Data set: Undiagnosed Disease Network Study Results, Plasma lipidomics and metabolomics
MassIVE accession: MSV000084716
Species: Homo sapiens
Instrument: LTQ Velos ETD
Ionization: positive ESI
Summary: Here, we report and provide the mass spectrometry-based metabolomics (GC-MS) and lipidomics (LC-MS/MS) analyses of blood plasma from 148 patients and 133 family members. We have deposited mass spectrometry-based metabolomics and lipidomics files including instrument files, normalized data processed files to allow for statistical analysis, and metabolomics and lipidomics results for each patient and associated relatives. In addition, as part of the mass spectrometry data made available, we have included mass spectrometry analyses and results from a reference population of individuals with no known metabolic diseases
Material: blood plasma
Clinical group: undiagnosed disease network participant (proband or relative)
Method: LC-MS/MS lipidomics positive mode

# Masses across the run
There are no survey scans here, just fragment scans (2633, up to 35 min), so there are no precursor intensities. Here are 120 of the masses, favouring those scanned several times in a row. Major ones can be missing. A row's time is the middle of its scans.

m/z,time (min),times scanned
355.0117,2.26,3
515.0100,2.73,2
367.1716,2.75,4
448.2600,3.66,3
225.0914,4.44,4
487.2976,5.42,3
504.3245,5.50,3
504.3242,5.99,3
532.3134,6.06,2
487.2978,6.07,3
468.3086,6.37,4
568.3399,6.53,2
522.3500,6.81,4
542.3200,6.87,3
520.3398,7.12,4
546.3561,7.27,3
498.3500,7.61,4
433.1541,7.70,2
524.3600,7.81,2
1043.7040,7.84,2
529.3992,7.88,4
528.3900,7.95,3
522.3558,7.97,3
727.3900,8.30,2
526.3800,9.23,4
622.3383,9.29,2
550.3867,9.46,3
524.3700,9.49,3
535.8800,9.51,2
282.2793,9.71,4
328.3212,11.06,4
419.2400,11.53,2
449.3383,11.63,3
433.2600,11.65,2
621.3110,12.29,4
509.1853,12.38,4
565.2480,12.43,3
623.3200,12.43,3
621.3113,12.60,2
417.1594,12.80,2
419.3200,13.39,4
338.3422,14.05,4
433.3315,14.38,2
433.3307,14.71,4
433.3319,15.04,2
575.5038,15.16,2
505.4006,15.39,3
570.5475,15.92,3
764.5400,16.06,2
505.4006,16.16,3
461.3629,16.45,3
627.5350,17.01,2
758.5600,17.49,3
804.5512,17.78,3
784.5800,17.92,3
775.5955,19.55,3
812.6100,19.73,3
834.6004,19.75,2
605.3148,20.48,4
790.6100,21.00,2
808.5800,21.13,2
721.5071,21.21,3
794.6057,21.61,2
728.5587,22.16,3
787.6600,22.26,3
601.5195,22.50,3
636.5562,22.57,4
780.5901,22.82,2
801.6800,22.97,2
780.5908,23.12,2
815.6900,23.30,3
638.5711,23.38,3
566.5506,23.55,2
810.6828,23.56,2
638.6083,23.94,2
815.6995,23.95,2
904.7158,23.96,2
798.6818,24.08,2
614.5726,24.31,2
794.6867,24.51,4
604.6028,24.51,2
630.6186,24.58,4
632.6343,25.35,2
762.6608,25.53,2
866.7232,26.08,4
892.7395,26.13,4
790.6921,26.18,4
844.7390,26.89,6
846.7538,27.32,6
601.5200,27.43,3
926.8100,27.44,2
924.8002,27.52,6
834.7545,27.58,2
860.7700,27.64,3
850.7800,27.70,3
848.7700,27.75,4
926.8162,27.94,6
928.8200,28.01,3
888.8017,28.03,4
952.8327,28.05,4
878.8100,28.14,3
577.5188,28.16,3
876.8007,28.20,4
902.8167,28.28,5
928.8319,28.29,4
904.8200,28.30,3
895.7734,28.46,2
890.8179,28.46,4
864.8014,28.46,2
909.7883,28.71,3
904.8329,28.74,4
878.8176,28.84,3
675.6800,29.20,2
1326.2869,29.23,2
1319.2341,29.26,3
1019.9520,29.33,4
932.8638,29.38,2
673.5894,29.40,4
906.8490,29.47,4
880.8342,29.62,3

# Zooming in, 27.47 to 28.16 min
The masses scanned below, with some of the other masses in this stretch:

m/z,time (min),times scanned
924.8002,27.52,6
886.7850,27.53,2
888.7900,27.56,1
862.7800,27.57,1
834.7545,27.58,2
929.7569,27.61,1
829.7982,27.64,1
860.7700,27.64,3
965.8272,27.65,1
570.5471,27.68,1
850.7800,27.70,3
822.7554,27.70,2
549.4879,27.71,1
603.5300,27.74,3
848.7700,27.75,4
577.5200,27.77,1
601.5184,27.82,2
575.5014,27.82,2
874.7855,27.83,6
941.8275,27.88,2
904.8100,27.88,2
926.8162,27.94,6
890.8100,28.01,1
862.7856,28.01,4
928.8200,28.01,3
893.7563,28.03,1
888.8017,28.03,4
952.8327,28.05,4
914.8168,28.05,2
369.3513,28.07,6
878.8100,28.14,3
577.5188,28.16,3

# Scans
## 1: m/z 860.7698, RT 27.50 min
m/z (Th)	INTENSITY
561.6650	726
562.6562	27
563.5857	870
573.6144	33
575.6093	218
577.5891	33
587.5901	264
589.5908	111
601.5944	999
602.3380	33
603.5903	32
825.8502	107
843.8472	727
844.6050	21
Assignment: Ion formula probably C54H102NO6+.

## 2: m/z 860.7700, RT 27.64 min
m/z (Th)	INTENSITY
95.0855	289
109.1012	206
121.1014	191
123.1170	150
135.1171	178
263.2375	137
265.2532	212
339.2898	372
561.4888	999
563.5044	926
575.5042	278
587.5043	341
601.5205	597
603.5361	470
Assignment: [M+NH4]+ of TG 51:3, C54H98O6 (rule-based lipid annotation). Sum composition; the individual chains are not resolved.
Peak formulas, by exact mass: m/z 95.0855 C7H11+ | m/z 109.1012 C8H13+ | m/z 121.1014 C9H13+ | m/z 123.1170 C9H15+ | m/z 135.1171 C10H15+ | m/z 263.2375 C18H31O+ | m/z 265.2532 C18H33O+ | m/z 339.2898 C21H39O3+ | m/z 561.4888 C36H65O4+ | m/z 563.5044 C36H67O4+ | m/z 575.5042 C37H67O4+ | m/z 587.5043 C38H67O4+ | m/z 601.5205 C39H69O4+ | m/z 603.5361 C39H71O4+

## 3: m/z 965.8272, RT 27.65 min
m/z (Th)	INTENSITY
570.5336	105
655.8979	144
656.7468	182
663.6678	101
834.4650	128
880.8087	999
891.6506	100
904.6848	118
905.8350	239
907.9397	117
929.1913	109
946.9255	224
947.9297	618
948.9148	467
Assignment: Ion formula probably C61H109N2O6+. This ion alone may not settle the call.

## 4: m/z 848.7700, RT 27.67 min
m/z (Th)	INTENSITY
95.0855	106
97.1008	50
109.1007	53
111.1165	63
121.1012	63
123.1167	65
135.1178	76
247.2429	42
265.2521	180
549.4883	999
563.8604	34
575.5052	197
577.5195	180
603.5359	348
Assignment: [M+NH4]+ of TG 50:2, C53H98O6 (rule-based lipid annotation). Only the total of carbons and double bonds is known.
Peak formulas, by exact mass: m/z 95.0855 C7H11+ | m/z 97.1008 C7H13+ | m/z 109.1007 C8H13+ | m/z 111.1165 C8H15+ | m/z 121.1012 C9H13+ | m/z 123.1167 C9H15+ | m/z 135.1178 C10H15+ | m/z 247.2429 C18H31+ | m/z 265.2521 C18H33O+ | m/z 549.4883 C35H65O4+ | m/z 575.5052 C37H67O4+ | m/z 577.5195 C37H69O4+ | m/z 603.5359 C39H71O4+

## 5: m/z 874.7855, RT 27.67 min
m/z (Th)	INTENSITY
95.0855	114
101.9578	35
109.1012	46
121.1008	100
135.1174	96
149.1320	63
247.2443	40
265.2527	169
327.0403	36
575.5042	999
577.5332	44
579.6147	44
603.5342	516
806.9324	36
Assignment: [M+NH4]+ of TG 52:3, C55H100O6 (rule-based lipid annotation). Sum composition; the individual chains are not resolved.
Peak formulas, by exact mass: m/z 95.0855 C7H11+ | m/z 109.1012 C8H13+ | m/z 121.1008 C9H13+ | m/z 135.1174 C10H15+ | m/z 149.1320 C11H17+ | m/z 265.2527 C18H33O+ | m/z 575.5042 C37H67O4+ | m/z 603.5342 C39H71O4+

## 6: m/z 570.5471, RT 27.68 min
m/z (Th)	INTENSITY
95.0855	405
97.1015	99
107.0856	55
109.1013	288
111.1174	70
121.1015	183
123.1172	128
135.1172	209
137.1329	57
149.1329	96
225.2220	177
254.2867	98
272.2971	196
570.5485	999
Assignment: Ranked ion formulas (unconfirmed): C35H72NO4+, score 0.50. Under C35H72NO4+: assigned ions: 225.2220 C15H29O+, 149.1329 C11H17+, 137.1329 C10H17+, 135.1172 C10H15+, 123.1172 C9H15+, 121.1015 C9H13+, 111.1174 C8H15+, 109.1013 C8H13+, 107.0856 C8H11+, 97.1015 C7H13+, 95.0855 C7H11+.

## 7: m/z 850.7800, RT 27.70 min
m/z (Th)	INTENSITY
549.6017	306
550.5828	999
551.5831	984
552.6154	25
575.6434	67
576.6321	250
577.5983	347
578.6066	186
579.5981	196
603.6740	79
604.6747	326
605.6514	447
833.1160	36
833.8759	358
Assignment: Ion formula probably C53H102NO6+. The selected precursor is its M+2 isotope peak.

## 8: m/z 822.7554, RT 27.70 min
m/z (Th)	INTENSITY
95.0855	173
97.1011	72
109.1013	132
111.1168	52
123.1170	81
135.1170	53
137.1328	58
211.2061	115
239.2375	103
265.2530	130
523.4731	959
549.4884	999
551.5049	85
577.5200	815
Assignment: triacylglycerol; TG 48:1; C51H96O6; [M+NH4]+. Sum composition; the individual chains are not resolved.
Peak formulas, by exact mass: m/z 95.0855 C7H11+ | m/z 97.1011 C7H13+ | m/z 109.1013 C8H13+ | m/z 111.1168 C8H15+ | m/z 123.1170 C9H15+ | m/z 135.1170 C10H15+ | m/z 137.1328 C10H17+ | m/z 211.2061 C14H27O+ | m/z 239.2375 C16H31O+ | m/z 265.2530 C18H33O+ | m/z 523.4731 C33H63O4+ | m/z 549.4884 C35H65O4+ | m/z 551.5049 C35H67O4+ | m/z 577.5200 C37H69O4+

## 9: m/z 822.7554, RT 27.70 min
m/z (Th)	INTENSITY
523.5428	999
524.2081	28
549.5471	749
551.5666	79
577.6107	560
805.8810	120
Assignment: Ion formula probably C51H100NO6+.

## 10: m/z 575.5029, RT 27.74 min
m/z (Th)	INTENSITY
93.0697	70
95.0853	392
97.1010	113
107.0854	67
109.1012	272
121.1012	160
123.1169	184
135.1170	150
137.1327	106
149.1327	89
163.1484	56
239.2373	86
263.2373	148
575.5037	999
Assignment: Composition C37H67O4+; not identified further. Confidence 0.99. Class: Glycerolipids.
Peak formulas, by exact mass: m/z 93.0697 C7H9+ | m/z 95.0853 C7H11+ | m/z 97.1010 C7H13+ | m/z 107.0854 C8H11+ | m/z 109.1012 C8H13+ | m/z 121.1012 C9H13+ | m/z 123.1169 C9H15+ | m/z 135.1170 C10H15+ | m/z 137.1327 C10H17+ | m/z 149.1327 C11H17+ | m/z 163.1484 C12H19+ | m/z 239.2373 C16H31O+ | m/z 263.2373 C18H31O+ | m/z 575.5037 precursor

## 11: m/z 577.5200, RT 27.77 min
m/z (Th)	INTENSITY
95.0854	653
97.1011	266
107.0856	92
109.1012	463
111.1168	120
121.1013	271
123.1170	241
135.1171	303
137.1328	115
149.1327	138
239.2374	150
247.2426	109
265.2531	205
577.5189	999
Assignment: Composition C37H69O4+; not identified further. Confidence 1.00. Class: Glycerolipids.
Peak formulas, by exact mass: m/z 95.0854 C7H11+ | m/z 97.1011 C7H13+ | m/z 107.0856 C8H11+ | m/z 109.1012 C8H13+ | m/z 111.1168 C8H15+ | m/z 121.1013 C9H13+ | m/z 123.1170 C9H15+ | m/z 135.1171 C10H15+ | m/z 137.1328 C10H17+ | m/z 149.1327 C11H17+ | m/z 239.2374 C16H31O+ | m/z 247.2426 C18H31+ | m/z 265.2531 C18H33O+ | m/z 577.5189 precursor

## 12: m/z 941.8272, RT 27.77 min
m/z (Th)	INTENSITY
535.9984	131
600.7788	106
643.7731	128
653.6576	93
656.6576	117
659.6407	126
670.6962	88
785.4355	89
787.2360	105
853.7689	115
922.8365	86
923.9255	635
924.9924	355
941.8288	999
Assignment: Ion formula probably C59H109N2O6+. This ion alone may not settle the call.

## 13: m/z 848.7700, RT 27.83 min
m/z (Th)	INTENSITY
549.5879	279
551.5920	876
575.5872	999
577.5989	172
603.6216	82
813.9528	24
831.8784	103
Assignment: Composition C53H102NO6+; not identified further. A better scan would help confirm this.

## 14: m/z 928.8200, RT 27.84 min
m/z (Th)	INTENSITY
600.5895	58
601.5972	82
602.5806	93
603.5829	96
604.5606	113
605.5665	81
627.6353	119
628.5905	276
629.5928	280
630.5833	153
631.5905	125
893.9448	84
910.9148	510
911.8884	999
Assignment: Ion formula probably C59H108NO6+. The selected precursor is its M+2 isotope peak.

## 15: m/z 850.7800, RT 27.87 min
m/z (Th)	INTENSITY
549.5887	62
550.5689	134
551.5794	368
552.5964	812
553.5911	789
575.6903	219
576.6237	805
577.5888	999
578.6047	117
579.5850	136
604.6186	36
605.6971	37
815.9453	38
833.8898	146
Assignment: Ion formula probably C53H102NO6+. The selected precursor is its M+2 isotope peak.

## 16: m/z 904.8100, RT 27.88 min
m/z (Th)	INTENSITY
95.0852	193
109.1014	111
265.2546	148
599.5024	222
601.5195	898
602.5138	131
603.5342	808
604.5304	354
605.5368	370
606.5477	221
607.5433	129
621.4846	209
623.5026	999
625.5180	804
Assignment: Fragments with one fitting formula: 109.1014 C8H13+, 95.0852 C7H11+.

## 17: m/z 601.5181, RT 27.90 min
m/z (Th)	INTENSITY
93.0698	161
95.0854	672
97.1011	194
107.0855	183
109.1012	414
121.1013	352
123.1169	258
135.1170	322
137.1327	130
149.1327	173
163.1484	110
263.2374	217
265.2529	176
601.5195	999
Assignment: Ion C39H69O4+, likely [M+H-H2O]+ of C39H70O5; structure open. Confidence 0.85.
Peak formulas, by exact mass: m/z 93.0698 C7H9+ | m/z 95.0854 C7H11+ | m/z 97.1011 C7H13+ | m/z 107.0855 C8H11+ | m/z 109.1012 C8H13+ | m/z 121.1013 C9H13+ | m/z 123.1169 C9H15+ | m/z 135.1170 C10H15+ | m/z 137.1327 C10H17+ | m/z 149.1327 C11H17+ | m/z 163.1484 C12H19+ | m/z 263.2374 C18H31O+ | m/z 265.2529 C18H33O+ | m/z 601.5195 precursor

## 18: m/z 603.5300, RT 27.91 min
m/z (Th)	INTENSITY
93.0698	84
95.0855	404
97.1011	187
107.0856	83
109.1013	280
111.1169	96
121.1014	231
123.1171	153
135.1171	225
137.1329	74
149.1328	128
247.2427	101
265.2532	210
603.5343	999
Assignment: Fragments with one fitting formula: 149.1328 C11H17+, 137.1329 C10H17+, 135.1171 C10H15+, 123.1171 C9H15+, 121.1014 C9H13+, 111.1169 C8H15+, 109.1013 C8H13+, 107.0856 C8H11+, 97.1011 C7H13+, 95.0855 C7H11+, 93.0698 C7H9+.

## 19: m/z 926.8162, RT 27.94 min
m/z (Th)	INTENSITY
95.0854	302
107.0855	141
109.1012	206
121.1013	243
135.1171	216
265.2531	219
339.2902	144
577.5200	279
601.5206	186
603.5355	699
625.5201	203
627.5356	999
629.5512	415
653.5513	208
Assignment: [M+NH4]+ of TG 56:5, C59H104O6 (rule-based lipid annotation).
Peak formulas, by exact mass: m/z 95.0854 C7H11+ | m/z 107.0855 C8H11+ | m/z 109.1012 C8H13+ | m/z 121.1013 C9H13+ | m/z 135.1171 C10H15+ | m/z 265.2531 C18H33O+ | m/z 339.2902 C21H39O3+ | m/z 577.5200 C37H69O4+ | m/z 601.5206 C39H69O4+ | m/z 603.5355 C39H71O4+ | m/z 625.5201 C41H69O4+ | m/z 627.5356 C41H71O4+ | m/z 629.5512 C41H73O4+ | m/z 653.5513 C43H73O4+

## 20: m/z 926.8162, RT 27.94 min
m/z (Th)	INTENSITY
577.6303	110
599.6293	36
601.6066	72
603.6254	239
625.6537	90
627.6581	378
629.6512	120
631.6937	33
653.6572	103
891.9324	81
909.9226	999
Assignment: Composition C59H108NO6+; not identified further. A better scan would help confirm this. Some main peaks are unassigned, so the spectrum may be mixed.

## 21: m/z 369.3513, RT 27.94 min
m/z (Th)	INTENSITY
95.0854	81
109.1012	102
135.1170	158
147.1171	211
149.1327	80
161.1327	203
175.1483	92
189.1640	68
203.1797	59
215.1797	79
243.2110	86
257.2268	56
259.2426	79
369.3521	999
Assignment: Composition C27H45+; not identified further. Confidence 1.00. Class: Steroids and steroid derivatives.
Peak formulas, by exact mass: m/z 95.0854 C7H11+ | m/z 109.1012 C8H13+ | m/z 135.1170 C10H15+ | m/z 147.1171 C11H15+ | m/z 149.1327 C11H17+ | m/z 161.1327 C12H17+ | m/z 175.1483 C13H19+ | m/z 189.1640 C14H21+ | m/z 203.1797 C15H23+ | m/z 215.1797 C16H23+ | m/z 243.2110 C18H27+ | m/z 257.2268 C19H29+ | m/z 259.2426 C19H31+ | m/z 369.3521 precursor

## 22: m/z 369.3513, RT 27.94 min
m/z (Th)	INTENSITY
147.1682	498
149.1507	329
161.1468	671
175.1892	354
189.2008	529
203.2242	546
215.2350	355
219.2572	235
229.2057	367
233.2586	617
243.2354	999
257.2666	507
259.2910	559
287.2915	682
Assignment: Ion formula probably C27H45+. A better scan would help confirm this. Some main peaks are unassigned, so the spectrum may be mixed.

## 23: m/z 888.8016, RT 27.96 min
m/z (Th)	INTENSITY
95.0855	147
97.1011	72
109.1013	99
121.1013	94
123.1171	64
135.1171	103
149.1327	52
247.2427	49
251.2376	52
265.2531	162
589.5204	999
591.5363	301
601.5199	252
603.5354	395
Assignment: Level 3: TG 53:3 | C56H102O6 | [M+NH4]+.
Peak formulas, by exact mass: m/z 95.0855 C7H11+ | m/z 97.1011 C7H13+ | m/z 109.1013 C8H13+ | m/z 121.1013 C9H13+ | m/z 123.1171 C9H15+ | m/z 135.1171 C10H15+ | m/z 149.1327 C11H17+ | m/z 247.2427 C18H31+ | m/z 251.2376 C17H31O+ | m/z 265.2531 C18H33O+ | m/z 589.5204 C38H69O4+ | m/z 591.5363 C38H71O4+ | m/z 601.5199 C39H69O4+ | m/z 603.5354 C39H71O4+

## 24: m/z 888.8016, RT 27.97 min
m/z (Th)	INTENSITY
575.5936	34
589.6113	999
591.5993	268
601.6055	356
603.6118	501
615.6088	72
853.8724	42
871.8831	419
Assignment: Ion formula probably C56H106NO6+. A better scan would help confirm this.

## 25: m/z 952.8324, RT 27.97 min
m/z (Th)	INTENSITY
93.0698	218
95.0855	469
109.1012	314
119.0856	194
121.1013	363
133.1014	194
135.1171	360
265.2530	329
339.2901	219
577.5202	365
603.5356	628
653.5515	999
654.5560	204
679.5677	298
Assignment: Level 3: TG 58:6 | C61H106O6 | [M+NH4]+.
Peak formulas, by exact mass: m/z 93.0698 C7H9+ | m/z 95.0855 C7H11+ | m/z 109.1012 C8H13+ | m/z 119.0856 C9H11+ | m/z 121.1013 C9H13+ | m/z 133.1014 C10H13+ | m/z 135.1171 C10H15+ | m/z 265.2530 C18H33O+ | m/z 339.2901 C21H39O3+ | m/z 577.5202 C37H69O4+ | m/z 603.5356 C39H71O4+ | m/z 653.5515 C43H73O4+ | m/z 679.5677 C45H75O4+

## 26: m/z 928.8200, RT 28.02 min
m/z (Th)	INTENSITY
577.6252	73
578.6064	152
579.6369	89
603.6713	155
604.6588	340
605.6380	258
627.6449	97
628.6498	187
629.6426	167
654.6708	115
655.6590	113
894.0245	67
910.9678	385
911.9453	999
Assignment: Ion formula probably C59H108NO6+. The selected precursor is its M+2 isotope peak.

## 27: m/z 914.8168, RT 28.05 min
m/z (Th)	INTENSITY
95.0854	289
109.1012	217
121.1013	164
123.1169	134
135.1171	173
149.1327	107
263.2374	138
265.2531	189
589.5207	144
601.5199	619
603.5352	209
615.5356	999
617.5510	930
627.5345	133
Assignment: triacylglycerol; TG 55:4; C58H104O6; [M+NH4]+. Only the total of carbons and double bonds is known.
Peak formulas, by exact mass: m/z 95.0854 C7H11+ | m/z 109.1012 C8H13+ | m/z 121.1013 C9H13+ | m/z 123.1169 C9H15+ | m/z 135.1171 C10H15+ | m/z 149.1327 C11H17+ | m/z 263.2374 C18H31O+ | m/z 265.2531 C18H33O+ | m/z 589.5207 C38H69O4+ | m/z 601.5199 C39H69O4+ | m/z 603.5352 C39H71O4+ | m/z 615.5356 C40H71O4+ | m/z 617.5510 C40H73O4+ | m/z 627.5345 C41H71O4+

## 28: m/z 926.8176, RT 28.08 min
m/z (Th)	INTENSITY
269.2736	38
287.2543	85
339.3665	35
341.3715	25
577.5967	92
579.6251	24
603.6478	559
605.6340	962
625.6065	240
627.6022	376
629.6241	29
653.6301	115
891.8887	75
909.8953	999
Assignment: Ion formula probably C59H108NO6+.

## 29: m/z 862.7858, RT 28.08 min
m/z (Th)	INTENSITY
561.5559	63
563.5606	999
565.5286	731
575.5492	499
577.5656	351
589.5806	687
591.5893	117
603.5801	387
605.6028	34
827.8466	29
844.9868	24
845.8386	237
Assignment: Composition C54H104NO6+; not identified further. A better scan would help confirm this.

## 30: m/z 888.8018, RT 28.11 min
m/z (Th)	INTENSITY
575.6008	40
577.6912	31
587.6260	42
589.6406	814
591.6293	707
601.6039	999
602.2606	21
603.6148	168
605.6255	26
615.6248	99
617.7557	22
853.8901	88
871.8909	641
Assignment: Ion formula probably C56H106NO6+.

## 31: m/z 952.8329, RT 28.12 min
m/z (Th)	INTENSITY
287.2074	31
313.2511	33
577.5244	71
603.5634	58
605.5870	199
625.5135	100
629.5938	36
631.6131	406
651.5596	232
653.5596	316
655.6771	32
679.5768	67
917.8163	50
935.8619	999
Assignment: Composition C61H110NO6+; not identified further.

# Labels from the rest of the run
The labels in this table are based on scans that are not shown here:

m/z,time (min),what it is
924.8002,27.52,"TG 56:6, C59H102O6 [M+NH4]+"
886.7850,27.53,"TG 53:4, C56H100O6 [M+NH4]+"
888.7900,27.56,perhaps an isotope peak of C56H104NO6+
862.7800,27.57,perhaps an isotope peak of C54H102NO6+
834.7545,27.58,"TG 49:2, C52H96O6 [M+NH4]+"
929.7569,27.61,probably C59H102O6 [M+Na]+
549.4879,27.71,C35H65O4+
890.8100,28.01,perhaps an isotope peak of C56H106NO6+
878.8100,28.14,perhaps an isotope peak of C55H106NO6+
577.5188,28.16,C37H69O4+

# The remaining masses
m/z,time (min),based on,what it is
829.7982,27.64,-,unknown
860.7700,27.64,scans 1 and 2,"TG 51:3, C54H98O6 [M+NH4]+"
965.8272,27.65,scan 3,tentatively C61H109N2O6+
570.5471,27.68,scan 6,unknown
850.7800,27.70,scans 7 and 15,perhaps an isotope peak of C53H102NO6+
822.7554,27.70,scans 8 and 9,"TG 48:1, C51H96O6 [M+NH4]+"
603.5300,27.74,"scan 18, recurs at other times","unknown (perhaps background, or a peak's tail)"
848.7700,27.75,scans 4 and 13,"TG 50:2, C53H98O6 [M+NH4]+"
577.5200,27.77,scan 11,C37H69O4+
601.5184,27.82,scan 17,probably C39H70O5 [M+H-H2O]+
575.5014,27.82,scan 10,C37H67O4+
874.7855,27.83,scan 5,"TG 52:3, C55H100O6 [M+NH4]+"
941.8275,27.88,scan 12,tentatively C59H109N2O6+
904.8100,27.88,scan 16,unknown
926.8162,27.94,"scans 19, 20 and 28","TG 56:5, C59H104O6 [M+NH4]+"
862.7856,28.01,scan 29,probably C54H104NO6+
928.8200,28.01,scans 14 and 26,perhaps an isotope peak of C59H108NO6+
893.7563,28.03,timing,probably [M+Na]+ of the molecule that gives 888.8017 (TG 53:3)
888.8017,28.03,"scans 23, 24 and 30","TG 53:3, C56H102O6 [M+NH4]+"
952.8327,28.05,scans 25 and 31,"TG 58:6, C61H106O6 [M+NH4]+"
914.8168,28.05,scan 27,"TG 55:4, C58H104O6 [M+NH4]+"
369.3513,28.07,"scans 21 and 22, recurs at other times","C27H45+ (perhaps background, or a peak's tail)"

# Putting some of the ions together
- At 28.03 min, 2 masses probably come from one molecule, TG 53:3 (C56H102O6): 888.8017 [M+NH4]+ and 893.7563 [M+Na]+.